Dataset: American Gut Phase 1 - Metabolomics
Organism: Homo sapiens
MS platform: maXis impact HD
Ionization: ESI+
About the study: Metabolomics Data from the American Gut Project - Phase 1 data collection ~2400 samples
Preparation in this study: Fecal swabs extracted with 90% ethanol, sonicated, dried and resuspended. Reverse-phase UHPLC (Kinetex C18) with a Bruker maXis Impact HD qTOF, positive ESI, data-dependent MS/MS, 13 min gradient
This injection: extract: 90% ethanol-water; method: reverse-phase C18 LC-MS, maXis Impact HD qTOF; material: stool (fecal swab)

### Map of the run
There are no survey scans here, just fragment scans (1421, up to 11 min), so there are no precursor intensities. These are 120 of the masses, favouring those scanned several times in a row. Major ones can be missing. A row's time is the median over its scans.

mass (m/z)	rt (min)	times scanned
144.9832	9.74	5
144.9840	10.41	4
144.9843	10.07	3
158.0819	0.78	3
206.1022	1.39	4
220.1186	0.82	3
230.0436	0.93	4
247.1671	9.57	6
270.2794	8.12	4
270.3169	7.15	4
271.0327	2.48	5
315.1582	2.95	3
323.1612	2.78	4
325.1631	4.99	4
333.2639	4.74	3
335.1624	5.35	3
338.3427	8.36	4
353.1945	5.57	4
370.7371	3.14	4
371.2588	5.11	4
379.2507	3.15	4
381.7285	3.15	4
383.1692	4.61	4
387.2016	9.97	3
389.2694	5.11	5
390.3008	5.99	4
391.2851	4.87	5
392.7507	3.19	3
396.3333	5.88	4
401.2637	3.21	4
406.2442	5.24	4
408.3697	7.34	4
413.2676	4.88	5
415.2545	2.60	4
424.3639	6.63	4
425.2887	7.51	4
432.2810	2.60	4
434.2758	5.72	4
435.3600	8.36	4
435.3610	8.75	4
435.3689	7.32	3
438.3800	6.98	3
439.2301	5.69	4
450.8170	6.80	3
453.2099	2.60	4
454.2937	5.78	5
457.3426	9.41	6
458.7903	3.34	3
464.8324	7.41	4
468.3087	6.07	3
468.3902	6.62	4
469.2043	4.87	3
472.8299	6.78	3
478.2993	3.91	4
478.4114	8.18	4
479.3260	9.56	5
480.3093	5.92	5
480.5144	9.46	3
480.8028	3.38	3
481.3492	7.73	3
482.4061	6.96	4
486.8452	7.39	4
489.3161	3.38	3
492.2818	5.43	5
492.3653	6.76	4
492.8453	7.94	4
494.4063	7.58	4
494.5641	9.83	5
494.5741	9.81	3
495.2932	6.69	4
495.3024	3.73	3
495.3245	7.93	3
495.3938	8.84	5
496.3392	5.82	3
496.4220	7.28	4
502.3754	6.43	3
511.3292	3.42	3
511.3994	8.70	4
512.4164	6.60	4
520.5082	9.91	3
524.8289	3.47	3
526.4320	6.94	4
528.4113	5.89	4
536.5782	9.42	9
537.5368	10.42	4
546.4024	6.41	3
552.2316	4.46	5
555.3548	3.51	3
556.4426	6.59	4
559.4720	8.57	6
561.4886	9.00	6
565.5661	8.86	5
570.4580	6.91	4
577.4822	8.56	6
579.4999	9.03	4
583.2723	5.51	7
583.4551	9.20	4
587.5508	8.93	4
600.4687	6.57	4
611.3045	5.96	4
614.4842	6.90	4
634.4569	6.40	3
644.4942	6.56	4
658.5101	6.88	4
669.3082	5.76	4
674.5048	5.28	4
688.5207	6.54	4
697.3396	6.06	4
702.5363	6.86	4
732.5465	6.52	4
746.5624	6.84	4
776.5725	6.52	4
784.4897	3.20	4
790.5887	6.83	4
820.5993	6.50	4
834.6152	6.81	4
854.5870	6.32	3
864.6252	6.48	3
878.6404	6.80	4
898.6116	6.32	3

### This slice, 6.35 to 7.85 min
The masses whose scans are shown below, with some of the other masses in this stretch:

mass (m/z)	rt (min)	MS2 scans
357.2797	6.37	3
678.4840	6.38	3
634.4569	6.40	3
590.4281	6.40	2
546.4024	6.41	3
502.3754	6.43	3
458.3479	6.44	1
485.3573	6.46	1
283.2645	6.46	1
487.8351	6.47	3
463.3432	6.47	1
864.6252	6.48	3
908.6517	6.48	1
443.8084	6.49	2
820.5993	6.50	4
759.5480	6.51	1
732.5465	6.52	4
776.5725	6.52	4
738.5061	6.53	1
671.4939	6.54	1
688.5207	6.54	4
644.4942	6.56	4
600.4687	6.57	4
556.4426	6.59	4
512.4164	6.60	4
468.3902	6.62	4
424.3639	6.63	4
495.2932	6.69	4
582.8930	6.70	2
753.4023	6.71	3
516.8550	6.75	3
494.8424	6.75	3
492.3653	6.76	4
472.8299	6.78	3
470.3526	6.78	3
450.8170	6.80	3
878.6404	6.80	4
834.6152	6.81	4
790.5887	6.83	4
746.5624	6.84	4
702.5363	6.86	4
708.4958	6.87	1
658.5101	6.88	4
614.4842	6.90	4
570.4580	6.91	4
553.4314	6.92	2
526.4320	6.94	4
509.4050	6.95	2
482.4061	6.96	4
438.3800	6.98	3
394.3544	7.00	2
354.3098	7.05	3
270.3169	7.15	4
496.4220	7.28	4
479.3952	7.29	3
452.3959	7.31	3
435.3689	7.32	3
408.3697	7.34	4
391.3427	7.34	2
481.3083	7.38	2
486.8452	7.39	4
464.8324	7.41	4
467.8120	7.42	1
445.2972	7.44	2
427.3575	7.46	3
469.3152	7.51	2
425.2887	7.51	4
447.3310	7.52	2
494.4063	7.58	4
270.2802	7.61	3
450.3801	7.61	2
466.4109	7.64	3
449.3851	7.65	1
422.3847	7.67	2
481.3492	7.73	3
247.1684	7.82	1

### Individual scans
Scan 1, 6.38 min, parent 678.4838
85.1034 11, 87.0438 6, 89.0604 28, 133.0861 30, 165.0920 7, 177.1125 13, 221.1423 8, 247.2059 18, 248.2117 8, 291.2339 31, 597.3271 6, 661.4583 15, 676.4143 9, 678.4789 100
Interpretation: Neutral losses: NH3 to 661.4583. Fragments with one fitting formula: 89.0604 C4H9O2+, 87.0438 C4H7O2+. No confident formula. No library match.

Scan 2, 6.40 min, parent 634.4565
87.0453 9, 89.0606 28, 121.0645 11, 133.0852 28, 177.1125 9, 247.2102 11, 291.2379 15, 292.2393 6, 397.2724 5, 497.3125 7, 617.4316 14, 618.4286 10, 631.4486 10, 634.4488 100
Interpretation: Ion formula C33H64NO10+; adduct and structure open. A better scan would help confirm this.

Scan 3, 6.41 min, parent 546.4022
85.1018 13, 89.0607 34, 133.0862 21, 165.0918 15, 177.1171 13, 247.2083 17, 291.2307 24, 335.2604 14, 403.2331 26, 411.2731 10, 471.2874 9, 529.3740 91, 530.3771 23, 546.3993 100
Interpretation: C29H56NO8+; most likely C29H52O8 as [M+NH4]+. No structure assigned. A better scan would help confirm this. (p = 0.77).
Candidates for C29H52O8 [M+NH4]+, with the chance of each: CCCCCCCCCc1ccc(OCCOCCOCCOCCOCCOCCOCCO)cc1: 31%; CCCCCCCCCc1ccccc1OCCOCCOCCOCCOCCOCCOCCO: 4%; something else: 65%
Annotated peaks: m/z 85.1018 C6H13+; m/z 291.2307 C19H31O2+; m/z 403.2331 C20H35O8+; m/z 529.3740 C29H53O8+ (NH3 lost); m/z 546.3993 precursor

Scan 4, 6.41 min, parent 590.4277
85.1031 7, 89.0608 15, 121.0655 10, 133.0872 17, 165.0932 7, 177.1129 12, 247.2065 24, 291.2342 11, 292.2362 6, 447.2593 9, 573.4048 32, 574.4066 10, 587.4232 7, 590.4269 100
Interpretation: Ion formula C31H60NO9+; adduct and structure open. A better scan would help confirm this.

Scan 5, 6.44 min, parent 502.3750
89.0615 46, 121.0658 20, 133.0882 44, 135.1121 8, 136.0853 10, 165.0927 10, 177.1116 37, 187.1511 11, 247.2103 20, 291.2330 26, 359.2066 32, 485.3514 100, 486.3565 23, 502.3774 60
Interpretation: Fragments with one fitting formula: 135.1121 C5H15N2O2+. No confident formula. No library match.

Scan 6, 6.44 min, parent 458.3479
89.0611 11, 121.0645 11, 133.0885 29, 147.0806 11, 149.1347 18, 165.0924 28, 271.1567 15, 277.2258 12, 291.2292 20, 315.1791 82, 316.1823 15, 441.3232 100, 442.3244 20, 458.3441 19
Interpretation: Ion formula C25H48NO6+; adduct and structure open. A better scan would help confirm this.

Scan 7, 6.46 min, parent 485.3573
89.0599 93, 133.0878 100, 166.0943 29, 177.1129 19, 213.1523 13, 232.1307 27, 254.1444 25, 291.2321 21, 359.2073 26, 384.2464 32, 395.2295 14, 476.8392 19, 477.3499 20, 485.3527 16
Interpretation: Fragments with one fitting formula: 89.0599 C4H9O2+. No confident formula. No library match.

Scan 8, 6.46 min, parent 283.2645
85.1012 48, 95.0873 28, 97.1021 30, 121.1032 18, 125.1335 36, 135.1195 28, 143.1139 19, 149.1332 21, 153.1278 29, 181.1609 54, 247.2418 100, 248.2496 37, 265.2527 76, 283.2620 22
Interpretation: Ion formula C18H35O2+; adduct and structure open. A better scan would help confirm this.

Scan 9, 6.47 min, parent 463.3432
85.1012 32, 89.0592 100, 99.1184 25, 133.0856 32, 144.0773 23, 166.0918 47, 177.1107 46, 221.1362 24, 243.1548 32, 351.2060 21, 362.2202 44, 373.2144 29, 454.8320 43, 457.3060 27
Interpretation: Tentative composition C28H47O5+.

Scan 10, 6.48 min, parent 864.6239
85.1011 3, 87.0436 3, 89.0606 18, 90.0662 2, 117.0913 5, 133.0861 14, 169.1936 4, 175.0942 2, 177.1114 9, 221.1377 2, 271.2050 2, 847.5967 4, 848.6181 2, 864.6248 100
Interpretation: Tentative composition C42H90NO16+. A better scan would help confirm this. (p = 0.74).
Annotated peaks: m/z 85.1011 C6H13+; m/z 87.0436 C4H7O2+; m/z 117.0913 C6H13O2+; m/z 177.1114 C8H17O4+; m/z 221.1377 C10H21O5+; m/z 271.2050 C19H27O+; m/z 847.5967 C42H87O16+ (NH3 lost); m/z 864.6248 precursor

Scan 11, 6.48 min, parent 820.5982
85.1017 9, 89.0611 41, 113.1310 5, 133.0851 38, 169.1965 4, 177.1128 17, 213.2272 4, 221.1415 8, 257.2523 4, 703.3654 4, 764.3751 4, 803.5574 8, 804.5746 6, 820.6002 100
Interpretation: C40H86NO15+; most likely C40H82O15 as [M+NH4]+. No structure assigned. A better scan would help confirm this. (p = 0.70).
Candidates for C40H82O15 [M+NH4]+, with the chance of each: CCCCCCCCCCCCOCCOCCOCCOCCOCCOCCOCCOCCOCCOCCOCCOCCOCCOCCO: 24%; CCCCCCOCCOCCOCCOCCOCCOCCOCCOCCOCCOCCOCCOCCOCCOCCOCCCCCC: 10%; something else: 66%
Annotated peaks: m/z 85.1017 C6H13+; m/z 177.1128 C8H17O4+; m/z 221.1415 C13H19NO2+•; m/z 820.6002 precursor

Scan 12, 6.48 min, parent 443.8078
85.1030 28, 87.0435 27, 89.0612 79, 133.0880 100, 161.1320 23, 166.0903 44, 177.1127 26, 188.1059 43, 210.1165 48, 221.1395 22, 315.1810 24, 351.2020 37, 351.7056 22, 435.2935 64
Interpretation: Fragments with one fitting formula: 161.1320 C12H17+, 87.0435 C4H7O2+. No confident formula. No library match.

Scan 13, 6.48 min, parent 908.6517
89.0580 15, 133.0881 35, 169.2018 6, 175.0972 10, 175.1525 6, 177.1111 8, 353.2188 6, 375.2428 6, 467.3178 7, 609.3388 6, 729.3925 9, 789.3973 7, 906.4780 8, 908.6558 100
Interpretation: Tentative composition C44H94NO17+. A better scan would help confirm this.

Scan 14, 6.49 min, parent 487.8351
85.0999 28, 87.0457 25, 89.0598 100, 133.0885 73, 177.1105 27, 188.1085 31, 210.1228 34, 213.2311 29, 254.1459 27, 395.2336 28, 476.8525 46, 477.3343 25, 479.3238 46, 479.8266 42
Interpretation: Fragments with one fitting formula: 89.0598 C4H9O2+. No confident formula. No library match.

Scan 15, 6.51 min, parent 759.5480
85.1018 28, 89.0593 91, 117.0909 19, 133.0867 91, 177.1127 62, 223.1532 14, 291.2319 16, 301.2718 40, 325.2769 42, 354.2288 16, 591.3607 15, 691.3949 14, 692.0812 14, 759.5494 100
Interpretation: C38H79O14+; most likely C38H78O14 as [M+H]+. No structure assigned.

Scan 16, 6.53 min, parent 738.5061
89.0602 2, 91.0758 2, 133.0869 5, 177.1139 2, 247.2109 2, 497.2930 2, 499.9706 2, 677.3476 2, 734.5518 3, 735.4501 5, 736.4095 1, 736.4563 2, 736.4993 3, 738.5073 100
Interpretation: Tentative composition C39H74NNaO8P+. Another ion of the same compound would help confirm this.

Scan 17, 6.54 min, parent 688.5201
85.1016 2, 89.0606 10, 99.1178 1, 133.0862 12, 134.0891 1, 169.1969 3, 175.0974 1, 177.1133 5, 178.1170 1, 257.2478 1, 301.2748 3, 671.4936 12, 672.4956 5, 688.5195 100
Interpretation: [M+NH4]+ of C34H70O12; a weak lead is CCCCCCCCCCCCOCCOCCOCCOCCOCCOCCOCCOCCOCCOCCOCCO or something close to it. A better scan would help confirm this. (p = 0.50).
Candidates for C34H70O12 [M+NH4]+, with the chance of each: CCCCCCCCCCCCOCCOCCOCCOCCOCCOCCOCCOCCOCCOCCOCCO: 31%; CCCCCCOCCOCCOCCOCCOCCOCCOCCOCCOCCOCCOCCOCCCCCC: 8%; CCCCCCCCCOCCOCCOCCOCCOCCOCCOCCOCCOCCOCCOCCOCCC: 3%; CCCCCCCOCCOCCOCCOCCOCCOCCOCCOCCOCCOCCOCCOCCCCC: 3%; something else: 55%
Annotated peaks: m/z 85.1016 C6H13+; m/z 257.2478 C16H33O2+; m/z 301.2748 C18H37O3+; m/z 671.4936 C34H71O12+ (NH3 lost); m/z 688.5195 precursor

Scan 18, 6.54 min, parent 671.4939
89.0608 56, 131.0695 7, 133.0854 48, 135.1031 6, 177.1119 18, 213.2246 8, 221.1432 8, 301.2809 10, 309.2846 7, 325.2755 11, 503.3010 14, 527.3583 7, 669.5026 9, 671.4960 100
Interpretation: Comes out with scan 17, and the two masses fit one molecule, C34H70O12, as [M+NH4]+ there and [M+H]+ here. That would make the ion C34H71O12+.

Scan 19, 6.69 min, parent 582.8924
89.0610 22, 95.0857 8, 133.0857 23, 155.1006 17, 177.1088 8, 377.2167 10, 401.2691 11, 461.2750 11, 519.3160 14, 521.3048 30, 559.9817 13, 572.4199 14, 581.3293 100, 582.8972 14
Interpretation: Fragments with one fitting formula: 95.0857 C7H11+. No confident formula. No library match.

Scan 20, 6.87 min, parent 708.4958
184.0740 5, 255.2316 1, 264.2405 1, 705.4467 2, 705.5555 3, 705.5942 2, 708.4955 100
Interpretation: [M+H]+ of PC O-32:6, C40H70NO7P (rule-based lipid annotation).
Annotated peaks: m/z 184.0740 C5H15NO4P+; m/z 255.2316 C16H31O2+; m/z 708.4955 precursor

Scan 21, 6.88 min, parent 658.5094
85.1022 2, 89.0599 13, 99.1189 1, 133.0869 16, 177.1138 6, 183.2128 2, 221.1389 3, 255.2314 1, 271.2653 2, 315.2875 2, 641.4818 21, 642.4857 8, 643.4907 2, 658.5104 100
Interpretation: Ion formula C33H72NO11+; adduct and structure open. (p = 0.99).
Annotated peaks: m/z 89.0599 C4H9O2+; m/z 177.1138 C11H15NO+•; m/z 221.1389 C10H21O5+; m/z 255.2314 C16H31O2+; m/z 315.2875 C19H39O3+; m/z 641.4818 C33H69O11+ (NH3 lost); m/z 658.5104 precursor

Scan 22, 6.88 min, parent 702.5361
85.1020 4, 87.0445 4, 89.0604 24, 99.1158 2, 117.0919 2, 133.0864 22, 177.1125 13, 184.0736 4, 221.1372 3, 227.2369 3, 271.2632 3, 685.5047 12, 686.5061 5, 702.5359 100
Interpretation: Ion formula C35H76NO12+; adduct and structure open. (p = 0.98).
Annotated peaks: m/z 87.0445 C4H7O2+; m/z 89.0604 C4H9O2+; m/z 99.1158 C7H15+; m/z 177.1125 C8H17O4+; m/z 221.1372 C10H21O5+; m/z 227.2369 C15H31O+; m/z 271.2632 C17H35O2+; m/z 685.5047 C35H73O12+ (NH3 lost); m/z 702.5359 precursor

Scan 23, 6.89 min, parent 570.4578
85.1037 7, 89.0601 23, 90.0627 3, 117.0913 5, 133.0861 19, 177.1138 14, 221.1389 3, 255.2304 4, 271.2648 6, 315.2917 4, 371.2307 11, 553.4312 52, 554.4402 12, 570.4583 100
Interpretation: Ion formula C29H64NO9+; adduct and structure open. (p = 0.97). Class: Organooxygen compounds.
Annotated peaks: m/z 89.0601 C4H9O2+; m/z 117.0913 C6H13O2+; m/z 177.1138 C11H15NO+•; m/z 221.1389 C10H21O5+; m/z 255.2304 C16H31O2+; m/z 553.4312 C29H61O9+ (NH3 lost); m/z 570.4583 precursor

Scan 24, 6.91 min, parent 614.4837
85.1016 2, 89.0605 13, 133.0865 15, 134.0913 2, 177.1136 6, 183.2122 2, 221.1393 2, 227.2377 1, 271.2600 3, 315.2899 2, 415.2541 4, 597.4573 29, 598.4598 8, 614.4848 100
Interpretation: Ion formula C31H68NO10+; adduct and structure open. (p = 0.98).
Annotated peaks: m/z 85.1016 C6H13+; m/z 89.0605 C4H9O2+; m/z 177.1136 C11H15NO+•; m/z 221.1393 C10H21O5+; m/z 227.2377 C15H31O+; m/z 315.2899 C19H39O3+; m/z 415.2541 C18H39O10+; m/z 597.4573 C31H65O10+ (NH3 lost); m/z 614.4848 precursor

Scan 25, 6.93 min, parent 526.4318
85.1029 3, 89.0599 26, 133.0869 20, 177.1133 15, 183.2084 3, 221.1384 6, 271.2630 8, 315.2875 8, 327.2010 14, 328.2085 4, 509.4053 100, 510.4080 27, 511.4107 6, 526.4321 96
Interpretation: C27H60NO8+; most likely C27H56O8 as [M+NH4]+. No structure assigned. (p = 0.91).
Candidates for C27H56O8 [M+NH4]+, with the chance of each: CCCCCCCCCCCCCOCCOCCOCCOCCOCCOCCOCCO: 23%; CC(C)CCCCCCCCCCOCCOCCOCCOCCOCCOCCOCCO: 16%; something else: 61%
Annotated peaks: m/z 271.2630 C17H35O2+; m/z 327.2010 C14H31O8+; m/z 509.4053 C27H57O8+ (NH3 lost); m/z 526.4321 precursor

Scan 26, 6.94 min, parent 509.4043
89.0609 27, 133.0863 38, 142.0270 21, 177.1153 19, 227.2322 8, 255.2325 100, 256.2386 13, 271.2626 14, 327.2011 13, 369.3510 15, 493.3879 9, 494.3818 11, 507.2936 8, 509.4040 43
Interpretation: Comes out with scan 25, and the two masses fit one molecule, C27H56O8, as [M+NH4]+ there and [M+H]+ here. So this ion is probably C27H57O8+.
Candidates for C27H56O8 [M+H]+, with the chance of each: CCCCCCCCCCCCCOCCOCCOCCOCCOCCOCCOCCO: 20%; CC(C)CCCCCCCCCCOCCOCCOCCOCCOCCOCCOCCO: 5%; something else: 75%
Annotated peaks: m/z 255.2325 C16H31O2+; m/z 271.2626 C17H35O2+; m/z 327.2011 C14H31O8+; m/z 509.4040 precursor

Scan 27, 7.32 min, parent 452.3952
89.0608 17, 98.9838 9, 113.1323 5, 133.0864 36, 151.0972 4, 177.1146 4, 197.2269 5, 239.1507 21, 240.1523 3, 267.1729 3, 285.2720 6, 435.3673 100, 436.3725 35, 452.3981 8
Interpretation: Ion formula C24H54NO6+; adduct and structure open. Another ion of the same compound would help confirm this. (p = 0.90).
Annotated peaks: m/z 113.1323 C8H17+; m/z 197.2269 C14H29+; m/z 435.3673 C24H51O6+ (NH3 lost); m/z 452.3981 precursor

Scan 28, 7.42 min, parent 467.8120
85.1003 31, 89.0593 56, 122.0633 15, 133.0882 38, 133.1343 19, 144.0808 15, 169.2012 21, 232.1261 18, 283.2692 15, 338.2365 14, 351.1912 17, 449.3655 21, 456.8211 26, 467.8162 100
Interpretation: Fragments with one fitting formula: 144.0808 C10H10N+, 133.1343 C6H17N2O+, 89.0593 C4H9O2+, 85.1003 C6H13+. No confident formula. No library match.

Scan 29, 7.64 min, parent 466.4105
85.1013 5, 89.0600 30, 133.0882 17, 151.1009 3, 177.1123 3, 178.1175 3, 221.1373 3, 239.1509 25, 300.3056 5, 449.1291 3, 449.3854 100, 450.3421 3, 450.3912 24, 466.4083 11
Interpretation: [M+NH4]+ of C25H52O6; a weak lead is CCCCCCCCCCCCCCCOCCOCCOCCOCCOCCO or something close to it. (p = 0.56).
Annotated peaks: m/z 85.1013 C6H13+; m/z 449.3854 C25H53O6+ (NH3 lost); m/z 466.4083 precursor

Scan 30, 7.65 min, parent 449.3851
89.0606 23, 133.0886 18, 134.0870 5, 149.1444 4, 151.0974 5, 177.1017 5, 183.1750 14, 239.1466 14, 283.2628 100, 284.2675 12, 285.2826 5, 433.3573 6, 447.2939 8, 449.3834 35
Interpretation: Elutes with scan 29, and the two masses fit one molecule, C25H52O6, as [M+NH4]+ there and [M+H]+ here. So this ion is probably C25H53O6+.

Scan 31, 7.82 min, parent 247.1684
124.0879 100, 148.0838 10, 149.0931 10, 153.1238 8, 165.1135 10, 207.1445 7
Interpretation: Tentative composition C16H23O2+. (p = 0.54)

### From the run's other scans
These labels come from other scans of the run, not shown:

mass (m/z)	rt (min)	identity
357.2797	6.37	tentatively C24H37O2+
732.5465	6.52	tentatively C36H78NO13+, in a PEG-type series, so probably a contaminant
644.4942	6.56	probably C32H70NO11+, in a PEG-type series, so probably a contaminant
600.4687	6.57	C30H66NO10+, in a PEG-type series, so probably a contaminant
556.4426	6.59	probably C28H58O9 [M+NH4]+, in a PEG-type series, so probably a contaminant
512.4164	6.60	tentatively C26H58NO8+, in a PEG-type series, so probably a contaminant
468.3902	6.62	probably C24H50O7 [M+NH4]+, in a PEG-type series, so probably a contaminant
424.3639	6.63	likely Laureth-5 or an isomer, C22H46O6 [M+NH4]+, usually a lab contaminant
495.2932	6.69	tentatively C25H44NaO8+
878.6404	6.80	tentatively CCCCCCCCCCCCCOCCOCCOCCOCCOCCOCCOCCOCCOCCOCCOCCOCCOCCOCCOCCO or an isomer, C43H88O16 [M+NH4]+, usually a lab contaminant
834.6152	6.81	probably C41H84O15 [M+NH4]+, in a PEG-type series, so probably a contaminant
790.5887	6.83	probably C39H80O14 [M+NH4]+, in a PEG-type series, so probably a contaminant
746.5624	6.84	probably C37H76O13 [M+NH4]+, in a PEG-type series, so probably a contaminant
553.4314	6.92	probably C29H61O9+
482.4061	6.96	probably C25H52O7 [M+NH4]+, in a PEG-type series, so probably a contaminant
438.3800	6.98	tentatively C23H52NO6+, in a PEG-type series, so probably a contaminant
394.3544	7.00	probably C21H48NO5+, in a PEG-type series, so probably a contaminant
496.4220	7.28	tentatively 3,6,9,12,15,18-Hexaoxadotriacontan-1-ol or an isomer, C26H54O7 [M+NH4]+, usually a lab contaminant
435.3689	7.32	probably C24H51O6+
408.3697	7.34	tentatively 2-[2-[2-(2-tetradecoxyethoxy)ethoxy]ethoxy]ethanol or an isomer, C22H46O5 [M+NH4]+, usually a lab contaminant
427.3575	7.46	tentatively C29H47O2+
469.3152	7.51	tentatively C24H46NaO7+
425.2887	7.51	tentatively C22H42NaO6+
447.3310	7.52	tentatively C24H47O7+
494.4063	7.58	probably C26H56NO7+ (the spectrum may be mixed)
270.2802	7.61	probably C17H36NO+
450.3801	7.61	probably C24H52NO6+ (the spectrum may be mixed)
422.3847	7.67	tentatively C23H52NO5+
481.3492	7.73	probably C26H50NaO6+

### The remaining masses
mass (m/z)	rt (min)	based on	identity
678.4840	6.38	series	probably an ethoxylated polymer, in a series 44.026 Da apart in neutral mass
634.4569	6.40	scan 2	probably C33H64NO10+, in a PEG-type series, so probably a contaminant
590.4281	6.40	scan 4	probably C31H60NO9+, in a PEG-type series, so probably a contaminant
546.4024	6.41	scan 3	probably C29H52O8 [M+NH4]+, in a PEG-type series, so probably a contaminant
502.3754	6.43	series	probably an ethoxylated polymer, in a series 44.026 Da apart in neutral mass
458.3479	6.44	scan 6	probably C25H48NO6+, in a PEG-type series, so probably a contaminant
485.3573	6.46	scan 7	unassigned
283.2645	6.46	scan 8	probably C18H35O2+
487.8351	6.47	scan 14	unassigned
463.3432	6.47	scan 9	tentatively C28H47O5+
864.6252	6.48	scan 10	tentatively C42H90NO16+, in a PEG-type series, so probably a contaminant
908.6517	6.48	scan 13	tentatively C44H94NO17+, in a PEG-type series, so probably a contaminant
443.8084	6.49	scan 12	unassigned
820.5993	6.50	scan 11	probably C40H82O15 [M+NH4]+, in a PEG-type series, so probably a contaminant
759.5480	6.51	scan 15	probably C38H78O14 [M+H]+
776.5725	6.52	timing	probably [M+NH4]+ of the molecule that gives 759.5480 (C38H78O14)
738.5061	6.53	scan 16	tentatively C39H74NNaO8P+
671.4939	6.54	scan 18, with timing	probably [M+H]+ of the molecule that gives 688.5207 (C34H70O12), usually a lab contaminant
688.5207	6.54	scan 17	tentatively CCCCCCCCCCCCOCCOCCOCCOCCOCCOCCOCCOCCOCCOCCOCCO or an isomer, C34H70O12 [M+NH4]+, usually a lab contaminant
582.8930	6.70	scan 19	unassigned
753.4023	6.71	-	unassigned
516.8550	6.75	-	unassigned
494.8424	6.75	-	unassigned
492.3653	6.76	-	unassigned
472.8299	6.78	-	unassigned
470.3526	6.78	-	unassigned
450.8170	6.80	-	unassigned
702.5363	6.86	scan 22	C35H76NO12+, in a PEG-type series, so probably a contaminant
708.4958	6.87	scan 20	PC O-32:6, C40H70NO7P [M+H]+
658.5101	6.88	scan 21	C33H72NO11+, in a PEG-type series, so probably a contaminant
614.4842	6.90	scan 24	C31H68NO10+, in a PEG-type series, so probably a contaminant
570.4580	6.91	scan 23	C29H64NO9+, in a PEG-type series, so probably a contaminant
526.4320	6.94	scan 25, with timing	probably [M+NH4]+ of the molecule that gives 509.4050 (C27H56O8)
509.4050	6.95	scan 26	probably C27H56O8 [M+H]+
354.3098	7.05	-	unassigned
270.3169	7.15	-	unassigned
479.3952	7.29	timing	probably [M+H]+ of the molecule that gives 496.4220 (tentatively 3,6,9,12,15,18-Hexaoxadotriacontan-1-ol or an isomer), usually a lab contaminant
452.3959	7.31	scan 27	probably C24H54NO6+
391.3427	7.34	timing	probably [M+H]+ of the molecule that gives 408.3697 (C22H46O5), usually a lab contaminant
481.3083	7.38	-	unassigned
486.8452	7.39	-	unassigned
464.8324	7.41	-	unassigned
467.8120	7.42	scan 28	unassigned
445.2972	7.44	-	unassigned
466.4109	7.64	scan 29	tentatively CCCCCCCCCCCCCCCOCCOCCOCCOCCOCCO or an isomer, C25H52O6 [M+NH4]+, usually a lab contaminant
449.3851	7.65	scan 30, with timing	probably [M+H]+ of the molecule that gives 466.4109 (tentatively CCCCCCCCCCCCCCCOCCOCCOCCOCCOCCO or an isomer), usually a lab contaminant
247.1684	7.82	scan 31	tentatively C16H23O2+

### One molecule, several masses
- At 6.51 min, 2 masses probably come from one molecule, C38H78O14: 759.5480 [M+H]+ and 776.5725 [M+NH4]+.
- At 6.54 min, 2 masses probably come from one molecule, tentatively CCCCCCCCCCCCOCCOCCOCCOCCOCCOCCOCCOCCOCCOCCOCCO or an isomer (C34H70O12), usually a lab contaminant: 688.5207 [M+NH4]+ and 671.4939 [M+H]+.
- At 6.95 min, 2 masses probably come from one molecule, C27H56O8: 509.4050 [M+H]+ and 526.4320 [M+NH4]+.
- At 7.28 min, 2 masses probably come from one molecule, tentatively 3,6,9,12,15,18-Hexaoxadotriacontan-1-ol or an isomer (C26H54O7), usually a lab contaminant: 496.4220 [M+NH4]+ and 479.3952 [M+H]+.
- At 7.34 min, 2 masses probably come from one molecule, tentatively 2-[2-[2-(2-tetradecoxyethoxy)ethoxy]ethoxy]ethanol or an isomer (C22H46O5), usually a lab contaminant: 408.3697 [M+NH4]+ and 391.3427 [M+H]+.
- At 7.64 min, 2 masses probably come from one molecule, tentatively CCCCCCCCCCCCCCCOCCOCCOCCOCCOCCO or an isomer (C25H52O6), usually a lab contaminant: 466.4109 [M+NH4]+ and 449.3851 [M+H]+.